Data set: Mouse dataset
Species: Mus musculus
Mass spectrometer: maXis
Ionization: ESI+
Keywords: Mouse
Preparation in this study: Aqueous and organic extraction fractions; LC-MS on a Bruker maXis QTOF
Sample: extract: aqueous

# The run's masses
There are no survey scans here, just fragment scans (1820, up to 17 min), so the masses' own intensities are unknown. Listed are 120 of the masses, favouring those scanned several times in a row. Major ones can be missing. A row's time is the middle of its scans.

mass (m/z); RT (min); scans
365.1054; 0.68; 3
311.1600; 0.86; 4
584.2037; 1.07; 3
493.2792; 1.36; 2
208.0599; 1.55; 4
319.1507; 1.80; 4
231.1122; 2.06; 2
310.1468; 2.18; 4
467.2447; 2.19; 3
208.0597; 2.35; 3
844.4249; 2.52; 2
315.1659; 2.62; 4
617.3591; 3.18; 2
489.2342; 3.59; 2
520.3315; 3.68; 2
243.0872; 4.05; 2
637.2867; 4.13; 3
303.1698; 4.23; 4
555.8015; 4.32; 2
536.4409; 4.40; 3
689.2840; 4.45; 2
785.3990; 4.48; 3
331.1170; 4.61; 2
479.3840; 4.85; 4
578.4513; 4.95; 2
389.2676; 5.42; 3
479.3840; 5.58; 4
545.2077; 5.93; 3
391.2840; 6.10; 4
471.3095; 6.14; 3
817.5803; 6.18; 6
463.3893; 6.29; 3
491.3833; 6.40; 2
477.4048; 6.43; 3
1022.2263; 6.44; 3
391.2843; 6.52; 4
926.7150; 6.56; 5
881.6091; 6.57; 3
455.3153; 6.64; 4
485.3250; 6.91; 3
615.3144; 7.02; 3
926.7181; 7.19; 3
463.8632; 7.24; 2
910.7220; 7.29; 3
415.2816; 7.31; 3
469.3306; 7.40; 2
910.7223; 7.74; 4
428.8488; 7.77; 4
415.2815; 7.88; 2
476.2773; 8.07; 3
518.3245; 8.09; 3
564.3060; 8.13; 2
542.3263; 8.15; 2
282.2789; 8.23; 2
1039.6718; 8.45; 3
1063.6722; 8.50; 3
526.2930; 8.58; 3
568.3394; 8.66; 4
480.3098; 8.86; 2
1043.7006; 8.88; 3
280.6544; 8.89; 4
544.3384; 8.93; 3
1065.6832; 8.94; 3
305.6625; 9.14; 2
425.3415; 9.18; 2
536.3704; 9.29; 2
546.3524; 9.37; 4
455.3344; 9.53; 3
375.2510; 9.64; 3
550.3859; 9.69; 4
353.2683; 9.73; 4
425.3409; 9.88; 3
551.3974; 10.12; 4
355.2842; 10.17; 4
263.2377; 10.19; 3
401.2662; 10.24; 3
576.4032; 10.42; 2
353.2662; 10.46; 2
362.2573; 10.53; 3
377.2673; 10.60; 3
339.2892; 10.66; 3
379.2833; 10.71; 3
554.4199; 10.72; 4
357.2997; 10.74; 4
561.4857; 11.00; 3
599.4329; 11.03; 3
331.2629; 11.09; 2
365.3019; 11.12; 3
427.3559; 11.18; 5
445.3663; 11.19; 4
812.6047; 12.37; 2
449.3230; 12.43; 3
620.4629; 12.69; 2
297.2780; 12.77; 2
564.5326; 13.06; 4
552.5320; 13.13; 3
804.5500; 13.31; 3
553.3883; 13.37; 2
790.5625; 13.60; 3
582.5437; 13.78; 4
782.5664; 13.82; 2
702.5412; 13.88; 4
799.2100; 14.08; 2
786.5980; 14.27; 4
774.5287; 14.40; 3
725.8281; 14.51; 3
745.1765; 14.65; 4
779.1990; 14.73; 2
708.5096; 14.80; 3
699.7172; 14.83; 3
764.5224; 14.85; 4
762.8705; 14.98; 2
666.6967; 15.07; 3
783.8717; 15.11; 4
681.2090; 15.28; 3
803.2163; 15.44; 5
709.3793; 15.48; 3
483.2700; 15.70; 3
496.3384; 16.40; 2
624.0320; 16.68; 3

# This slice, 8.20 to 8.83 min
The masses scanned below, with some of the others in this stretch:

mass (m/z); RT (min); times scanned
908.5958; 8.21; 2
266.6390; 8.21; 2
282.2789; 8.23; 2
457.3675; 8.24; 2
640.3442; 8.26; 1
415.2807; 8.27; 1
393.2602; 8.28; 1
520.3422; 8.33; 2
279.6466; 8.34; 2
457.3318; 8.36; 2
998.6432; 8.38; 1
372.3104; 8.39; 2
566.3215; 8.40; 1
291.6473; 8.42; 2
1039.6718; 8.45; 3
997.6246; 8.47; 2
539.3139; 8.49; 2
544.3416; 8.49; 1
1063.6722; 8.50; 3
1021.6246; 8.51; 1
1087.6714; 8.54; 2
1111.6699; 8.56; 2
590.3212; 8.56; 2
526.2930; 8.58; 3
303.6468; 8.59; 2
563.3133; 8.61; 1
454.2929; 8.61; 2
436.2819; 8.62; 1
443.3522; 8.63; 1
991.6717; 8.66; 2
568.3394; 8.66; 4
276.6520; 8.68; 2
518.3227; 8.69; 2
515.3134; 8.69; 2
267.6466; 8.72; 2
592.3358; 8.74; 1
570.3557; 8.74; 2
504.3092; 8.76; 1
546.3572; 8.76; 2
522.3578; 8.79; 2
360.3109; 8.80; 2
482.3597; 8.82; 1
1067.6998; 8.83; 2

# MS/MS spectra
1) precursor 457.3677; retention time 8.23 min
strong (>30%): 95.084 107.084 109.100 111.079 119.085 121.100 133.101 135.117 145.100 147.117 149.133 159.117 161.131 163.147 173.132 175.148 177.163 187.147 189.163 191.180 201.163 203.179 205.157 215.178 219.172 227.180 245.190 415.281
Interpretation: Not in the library, but it fragments like Soyaspongenol C (CC1(C)C=CC2(C)CCC3(C)C(=CCC4C5(C)CCC(O)C(C)(CO)C5CCC43C)C2C1) offset by +15.9949 = +O. 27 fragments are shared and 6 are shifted. That gives C30H48O3 ([M+H]+). Reads as an extra oxygen (hydroxylated or oxidized form). The scaffold is a hypothesis.
Assigned peaks: 245.190: C17H25O+; 227.180: C17H23+; 215.178: C16H23+; 205.157: C14H21O+; 203.179: C15H23+; 201.163: C15H21+; 191.180: C14H23+; 189.163: C14H21+; 187.147: C14H19+; 177.163: C13H21+; 175.148: C13H19+; 173.132: C13H17+; 163.147: C12H19+; 161.131: C12H17+; 149.133: C11H17+; 147.117: C11H15+; 145.100: C11H13+; 135.117: C10H15+; 133.101: C10H13+; 121.100: C9H13+; 119.085: C9H11+; 111.079: C7H11O+; 109.100: C8H13+; 107.084: C8H11+; 95.084: C7H11+

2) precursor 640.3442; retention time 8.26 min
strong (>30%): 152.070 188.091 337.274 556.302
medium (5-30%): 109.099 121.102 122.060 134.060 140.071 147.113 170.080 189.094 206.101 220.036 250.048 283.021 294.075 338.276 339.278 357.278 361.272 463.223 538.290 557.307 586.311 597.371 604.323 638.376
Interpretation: Likely formula C29H54NO12P ([M+H]+, ion C29H55NO12P+). Confidence 0.94.
Chance of each structure for C29H54NO12P [M+H]+: CCCCCC=CCC=CCCCCCCCC(=O)OCC(O)COP(=O)(O)OCCNCC1(O)OCC(O)C(O)C1O 0.44; CCCCCC=CCC=CCCCCCCCC(=O)OC(CO)COP(=O)(O)OCCNCC1(O)OCC(O)C(O)C1O 0.27; Hexosyl LPE 18:2, CCCCCC=CCC=CCCCCCCCC(=O)OC(CO)COP(=O)(O)OCCNC1OC(CO)C(O)C(O)C1O 0.06; something else 0.23
Assigned peaks: 604.323: C29H51NO10P+ (loss of 2 H2O); 586.311: C29H49NO9P+ (loss of 3 H2O); 556.302: C28H47NO8P+; 538.290: C28H45NO7P+; 361.272: C23H37O3+; 337.274: C21H37O3+; 294.075: C17H12NO4+; 220.036: C7H11NO5P+; 206.101: C8H16NO5+; 188.091: C8H14NO4+; 170.080: C8H12NO3+; 152.070: C8H10NO2+; 134.060: C8H8NO+; 122.060: C7H8NO+

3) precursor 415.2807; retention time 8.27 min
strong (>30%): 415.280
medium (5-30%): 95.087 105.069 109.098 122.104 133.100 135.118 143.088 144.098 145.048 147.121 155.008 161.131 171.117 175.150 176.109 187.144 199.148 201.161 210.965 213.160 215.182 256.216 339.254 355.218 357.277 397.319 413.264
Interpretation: Tentative composition C24H40NaO4+.

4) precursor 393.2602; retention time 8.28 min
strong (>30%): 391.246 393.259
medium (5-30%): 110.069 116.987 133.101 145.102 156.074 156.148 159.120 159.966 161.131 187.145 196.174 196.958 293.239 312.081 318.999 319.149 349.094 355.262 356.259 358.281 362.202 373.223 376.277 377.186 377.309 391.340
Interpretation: Small ions: 161.131 C12H17+, 133.101 C10H13+.

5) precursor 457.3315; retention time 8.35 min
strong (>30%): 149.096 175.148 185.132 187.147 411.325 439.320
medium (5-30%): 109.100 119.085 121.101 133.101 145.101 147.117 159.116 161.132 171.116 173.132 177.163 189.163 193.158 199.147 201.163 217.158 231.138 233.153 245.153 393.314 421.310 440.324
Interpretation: Likely formula C29H44O4 ([M+H]+, ion C29H45O4+). Confidence 0.85.
Chance of each structure for C29H44O4 [M+H]+: 30-Norhederagenin, C=C1CCC2(C(=O)O)CCC3(C)C(=CCC4C5(C)CCC(O)C(C)(CO)C5CCC43C)C2C1 0.11; CC(C)=CCCC1=C2C(CC3(C)C2CC(O)C2C4(C)CCC(O)C(C)C4CCC23C)OC1=O 0.04; something else 0.85
Assigned peaks: 439.320: C29H43O3+ (loss of H2O); 421.310: C29H41O2+ (loss of 2 H2O); 411.325: C28H43O2+ (loss of CH2O2); 393.314: C28H41O+ (loss of CH2O2 + H2O); 245.153: C16H21O2+; 233.153: C15H21O2+; 231.138: C15H19O2+; 217.158: C15H21O+; 201.163: C15H21+; 199.147: C15H19+; 193.158: C13H21O+; 189.163: C14H21+; 187.147: C14H19+; 185.132: C14H17+; 177.163: C13H21+; 175.148: C13H19+; 173.132: C13H17+; 171.116: C13H15+; 161.132: C12H17+; 159.116: C12H15+; 149.096: C10H13O+; 147.117: C11H15+; 145.101: C11H13+; 133.101: C10H13+; 121.101: C9H13+; 119.085: C9H11+

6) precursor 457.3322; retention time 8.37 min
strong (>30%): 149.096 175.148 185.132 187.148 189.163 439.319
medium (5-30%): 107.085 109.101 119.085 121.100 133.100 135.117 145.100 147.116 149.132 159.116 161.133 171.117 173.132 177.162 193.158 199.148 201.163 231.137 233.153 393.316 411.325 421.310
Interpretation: Likely formula C29H44O4 ([M+H]+, ion C29H45O4+). Confidence 0.85.
Chance of each structure for C29H44O4 [M+H]+: 30-Norhederagenin, C=C1CCC2(C(=O)O)CCC3(C)C(=CCC4C5(C)CCC(O)C(C)(CO)C5CCC43C)C2C1 0.11; CC(C)=CCCC1=C2C(CC3(C)C2CC(O)C2C4(C)CCC(O)C(C)C4CCC23C)OC1=O 0.04; something else 0.85
Assigned peaks: 439.319: C29H43O3+ (loss of H2O); 421.310: C29H41O2+ (loss of 2 H2O); 411.325: C28H43O2+ (loss of CH2O2); 233.153: C15H21O2+; 231.137: C15H19O2+; 201.163: C15H21+; 199.148: C15H19+; 193.158: C13H21O+; 189.163: C14H21+; 187.148: C14H19+; 185.132: C14H17+; 177.162: C13H21+; 175.148: C13H19+; 173.132: C13H17+; 171.117: C13H15+; 161.133: C12H17+; 159.116: C12H15+; 149.132: C11H17+; 149.096: C10H13O+; 147.116: C11H15+; 145.100: C11H13+; 135.117: C10H15+; 133.100: C10H13+; 121.100: C9H13+; 119.085: C9H11+; 109.101: C8H13+; 107.085: C8H11+

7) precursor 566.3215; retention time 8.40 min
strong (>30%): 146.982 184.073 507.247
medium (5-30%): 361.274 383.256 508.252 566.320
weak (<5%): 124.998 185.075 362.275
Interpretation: Ion formula C28H50NNaO7P+; adduct and structure open. Confidence 1.00.
Assigned peaks: 566.320: C28H50NNaO7P+ (precursor); 507.247: C25H41NaO7P+ (loss of C3H9N); 361.274: C23H37O3+; 146.982: C2H5NaO4P+

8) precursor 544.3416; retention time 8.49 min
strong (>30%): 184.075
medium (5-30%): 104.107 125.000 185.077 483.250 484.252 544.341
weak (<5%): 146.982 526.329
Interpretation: Likely the lipid LPC 20:4 (C28H50NO7P, [M+H]+). Confidence 0.88.
Assigned peaks: 544.341: C28H51NO7P+ (precursor); 184.075: C12H10NO+; 125.000: C2H6O4P+; 104.107: C5H14NO+

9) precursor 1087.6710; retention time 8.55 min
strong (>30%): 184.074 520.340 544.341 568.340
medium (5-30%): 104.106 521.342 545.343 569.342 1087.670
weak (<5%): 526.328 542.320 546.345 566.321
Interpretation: Appears at about the same time as scan 8, and the two masses fit one molecule, C28H50NO7P, as [M+H]+ there and [2M+H]+ here. That would make the ion C56H101N2O14P2+.

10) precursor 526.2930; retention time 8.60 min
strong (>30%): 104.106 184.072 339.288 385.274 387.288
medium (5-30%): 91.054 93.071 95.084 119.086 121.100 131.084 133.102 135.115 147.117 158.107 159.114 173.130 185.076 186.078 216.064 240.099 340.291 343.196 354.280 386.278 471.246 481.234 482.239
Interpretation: Ion formula C27H45NO7P+; adduct and structure open. Confidence 0.96. Likely class: Glycerophospholipids.
Assigned peaks: 482.239: C25H39O7P+•; 481.234: C25H38O7P+ (loss of C2H7N); 387.288: C25H39O3+ (loss of C2H6NO4P); 385.274: C25H37O3+ (loss of C2H8NO4P); 339.288: C21H39O3+ (loss of C6H6NO4P); 240.099: C8H19NO5P+; 216.064: C12H10NO3+; 184.072: C5H15NO4P+; 158.107: C12H14+•; 133.102: C10H13+; 131.084: C10H11+; 119.086: C9H11+; 104.106: C5H14NO+; 95.084: C7H11+; 91.054: C7H7+

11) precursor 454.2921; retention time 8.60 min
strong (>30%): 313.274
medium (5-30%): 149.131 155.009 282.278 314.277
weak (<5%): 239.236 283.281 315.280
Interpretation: [M+H]+ of LPE 16:0, C21H44NO7P (rule-based lipid annotation). Branching and the place of the chain on the backbone are not determined.
Assigned peaks: 313.274: C19H37O3+ (loss of C2H8NO4P); 282.278: C18H36NO+ (loss of C3H9O6P); 239.236: C16H31O+; 155.009: C3H8O5P+; 149.131: C11H17+

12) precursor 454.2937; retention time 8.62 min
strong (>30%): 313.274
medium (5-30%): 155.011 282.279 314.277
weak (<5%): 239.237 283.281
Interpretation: [M+H]+ of LPE 16:0, C21H44NO7P (rule-based lipid annotation).
Assigned peaks: 313.274: C19H37O3+ (loss of C2H8NO4P); 282.279: C18H36NO+ (loss of C3H9O6P); 155.011: C3H8O5P+

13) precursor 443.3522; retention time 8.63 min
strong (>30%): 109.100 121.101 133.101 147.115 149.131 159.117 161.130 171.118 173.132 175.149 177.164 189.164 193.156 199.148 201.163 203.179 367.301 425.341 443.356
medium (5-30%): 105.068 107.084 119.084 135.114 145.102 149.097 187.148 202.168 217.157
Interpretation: Likely formula C29H46O3 ([M+H]+, ion C29H47O3+). Confidence 0.77.
Assigned peaks: 425.341: C29H45O2+ (loss of H2O); 217.157: C15H21O+; 203.179: C15H23+; 201.163: C15H21+; 199.148: C15H19+; 189.164: C14H21+; 187.148: C14H19+; 173.132: C13H17+; 159.117: C12H15+; 149.131: C11H17+; 133.101: C10H13+; 121.101: C9H13+; 119.084: C9H11+; 109.100: C8H13+; 107.084: C8H11+

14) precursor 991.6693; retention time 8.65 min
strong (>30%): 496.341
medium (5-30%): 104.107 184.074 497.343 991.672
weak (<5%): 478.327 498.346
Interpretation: Ion formula C48H101N2O14P2+; adduct and structure open. Confidence 0.98.
Assigned peaks: 991.672: C48H101N2O14P2+ (precursor); 496.341: C31H46NO4+; 184.074: C5H15NO4P+; 104.107: C5H14NO+

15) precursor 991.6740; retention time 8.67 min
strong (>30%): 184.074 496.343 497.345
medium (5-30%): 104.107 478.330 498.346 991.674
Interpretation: Ion formula C48H101N2O14P2+; adduct and structure open. Confidence 0.98.
Assigned peaks: 991.674: C48H101N2O14P2+ (precursor); 104.107: C5H14NO+

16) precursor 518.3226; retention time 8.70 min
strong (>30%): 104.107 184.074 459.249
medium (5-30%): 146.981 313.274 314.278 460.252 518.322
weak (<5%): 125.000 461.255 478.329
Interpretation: Ion formula C24H50NNaO7P+; adduct and structure open. Confidence 1.00. Likely class: Glycerophospholipids.
Assigned peaks: 313.274: C19H37O3+; 146.981: C2H5NaO4P+; 104.107: C5H14NO+

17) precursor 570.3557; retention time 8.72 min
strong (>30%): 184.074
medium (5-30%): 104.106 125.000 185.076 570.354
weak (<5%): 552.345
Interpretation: Fragments are those of a lysophosphatidylcholine. Mass fits LPC 22:5, C30H52NO7P, as [M+H]+.
Assigned peaks: 570.354: C30H53NO7P+ (precursor); 125.000: C2H6O4P+; 104.106: C5H14NO+

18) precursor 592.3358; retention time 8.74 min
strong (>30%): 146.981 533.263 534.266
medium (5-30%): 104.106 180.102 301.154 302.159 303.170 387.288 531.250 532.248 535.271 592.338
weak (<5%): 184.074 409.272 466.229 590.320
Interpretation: Appears at about the same time as scan 17, and the two masses fit one molecule, C30H52NO7P, as [M+H]+ there and [M+Na]+ here. A weak lead: LPC 22:5, C30H52NO7P, [M+Na]+. Confidence 0.53.
Assigned peaks: 592.338: C30H52NNaO7P+ (precursor); 533.263: C27H43NaO7P+ (loss of C3H9N); 466.229: C22H38NNaO6P+ (loss of C8H14O); 409.272: C27H37O3+; 387.288: C25H39O3+; 180.102: C10H14NO2+; 146.981: C2H5NaO4P+

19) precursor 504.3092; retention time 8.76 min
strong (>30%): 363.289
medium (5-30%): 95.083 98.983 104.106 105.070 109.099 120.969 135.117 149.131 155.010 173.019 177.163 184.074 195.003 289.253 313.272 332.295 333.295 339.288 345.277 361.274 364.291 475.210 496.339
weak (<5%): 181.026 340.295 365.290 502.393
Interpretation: Ion formula C25H47NO7P+; adduct and structure open. Confidence 1.00.
Assigned peaks: 363.289: C23H39O3+ (loss of C2H8NO4P); 345.277: C23H37O2+; 339.288: C21H39O3+ (loss of C4H8NO4P); 332.295: C22H38NO+ (loss of C3H9O6P); 313.272: C19H37O3+ (loss of C6H10NO4P); 289.253: C20H33O+; 195.003: C5H8O6P+; 181.026: C5H10O5P+; 177.163: C13H21+; 155.010: C3H8O5P+; 149.131: C11H17+; 135.117: C10H15+; 120.969: C2H2O4P+; 104.106: C5H14NO+; 98.983: H4O4P+

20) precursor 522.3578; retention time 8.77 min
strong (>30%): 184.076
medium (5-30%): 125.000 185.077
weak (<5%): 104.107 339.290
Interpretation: Ion formula C26H53NO7P+; adduct and structure open. Confidence 1.00.
Assigned peaks: 339.290: C21H39O3+ (loss of C5H14NO4P); 184.076: C12H10NO+; 125.000: C2H6O4P+

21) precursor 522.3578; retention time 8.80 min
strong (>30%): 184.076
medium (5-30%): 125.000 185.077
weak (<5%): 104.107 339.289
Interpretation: Ion formula C26H53NO7P+; adduct and structure open. Confidence 1.00.
Assigned peaks: 184.076: C12H10NO+; 125.000: C2H6O4P+

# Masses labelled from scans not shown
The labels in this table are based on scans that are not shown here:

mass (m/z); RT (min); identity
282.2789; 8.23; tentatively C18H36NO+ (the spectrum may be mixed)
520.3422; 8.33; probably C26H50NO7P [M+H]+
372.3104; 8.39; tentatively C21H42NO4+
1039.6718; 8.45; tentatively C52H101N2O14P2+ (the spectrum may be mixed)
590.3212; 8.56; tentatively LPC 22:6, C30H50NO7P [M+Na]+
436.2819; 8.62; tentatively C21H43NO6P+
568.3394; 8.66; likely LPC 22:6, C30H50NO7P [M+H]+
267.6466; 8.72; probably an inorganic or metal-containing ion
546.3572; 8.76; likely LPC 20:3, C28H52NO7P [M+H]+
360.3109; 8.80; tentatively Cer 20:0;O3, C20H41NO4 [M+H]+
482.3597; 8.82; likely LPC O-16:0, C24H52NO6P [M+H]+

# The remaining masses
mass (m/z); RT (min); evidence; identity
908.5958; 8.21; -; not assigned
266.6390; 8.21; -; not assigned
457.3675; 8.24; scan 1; probably C30H48O3 [M+H]+
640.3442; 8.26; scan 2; probably C29H54NO12P [M+H]+
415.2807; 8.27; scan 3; tentatively C24H40NaO4+
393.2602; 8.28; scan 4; not assigned
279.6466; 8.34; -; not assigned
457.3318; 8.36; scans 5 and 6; probably C29H44O4 [M+H]+
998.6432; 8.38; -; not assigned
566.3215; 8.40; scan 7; C28H50NNaO7P+
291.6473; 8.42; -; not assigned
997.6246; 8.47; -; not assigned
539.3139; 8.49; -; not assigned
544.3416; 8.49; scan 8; likely LPC 20:4, C28H50NO7P [M+H]+
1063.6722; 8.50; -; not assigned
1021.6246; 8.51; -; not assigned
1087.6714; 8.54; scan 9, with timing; probably [2M+H]+ of the molecule that gives 544.3416 (likely LPC 20:4)
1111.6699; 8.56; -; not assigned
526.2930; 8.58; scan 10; C27H45NO7P+
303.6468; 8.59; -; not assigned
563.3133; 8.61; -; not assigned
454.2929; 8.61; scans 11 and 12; LPE 16:0, C21H44NO7P [M+H]+
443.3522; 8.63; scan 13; probably C29H46O3 [M+H]+
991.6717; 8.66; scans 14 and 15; C48H101N2O14P2+
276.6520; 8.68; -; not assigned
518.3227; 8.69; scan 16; C24H50NNaO7P+
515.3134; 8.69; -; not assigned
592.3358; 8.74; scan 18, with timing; probably [M+Na]+ of the molecule that gives 570.3557 (LPC 22:5)
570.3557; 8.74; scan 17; LPC 22:5, C30H52NO7P [M+H]+
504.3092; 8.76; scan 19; C25H47NO7P+
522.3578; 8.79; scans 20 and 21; C26H53NO7P+
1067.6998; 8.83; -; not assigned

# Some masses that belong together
- At 8.49 min, 2 masses probably come from one molecule, likely LPC 20:4 (C28H50NO7P): 544.3416 [M+H]+ and 1087.6714 [2M+H]+.
- At 8.74 min, 2 masses probably come from one molecule, LPC 22:5 (C30H52NO7P): 570.3557 [M+H]+ and 592.3358 [M+Na]+.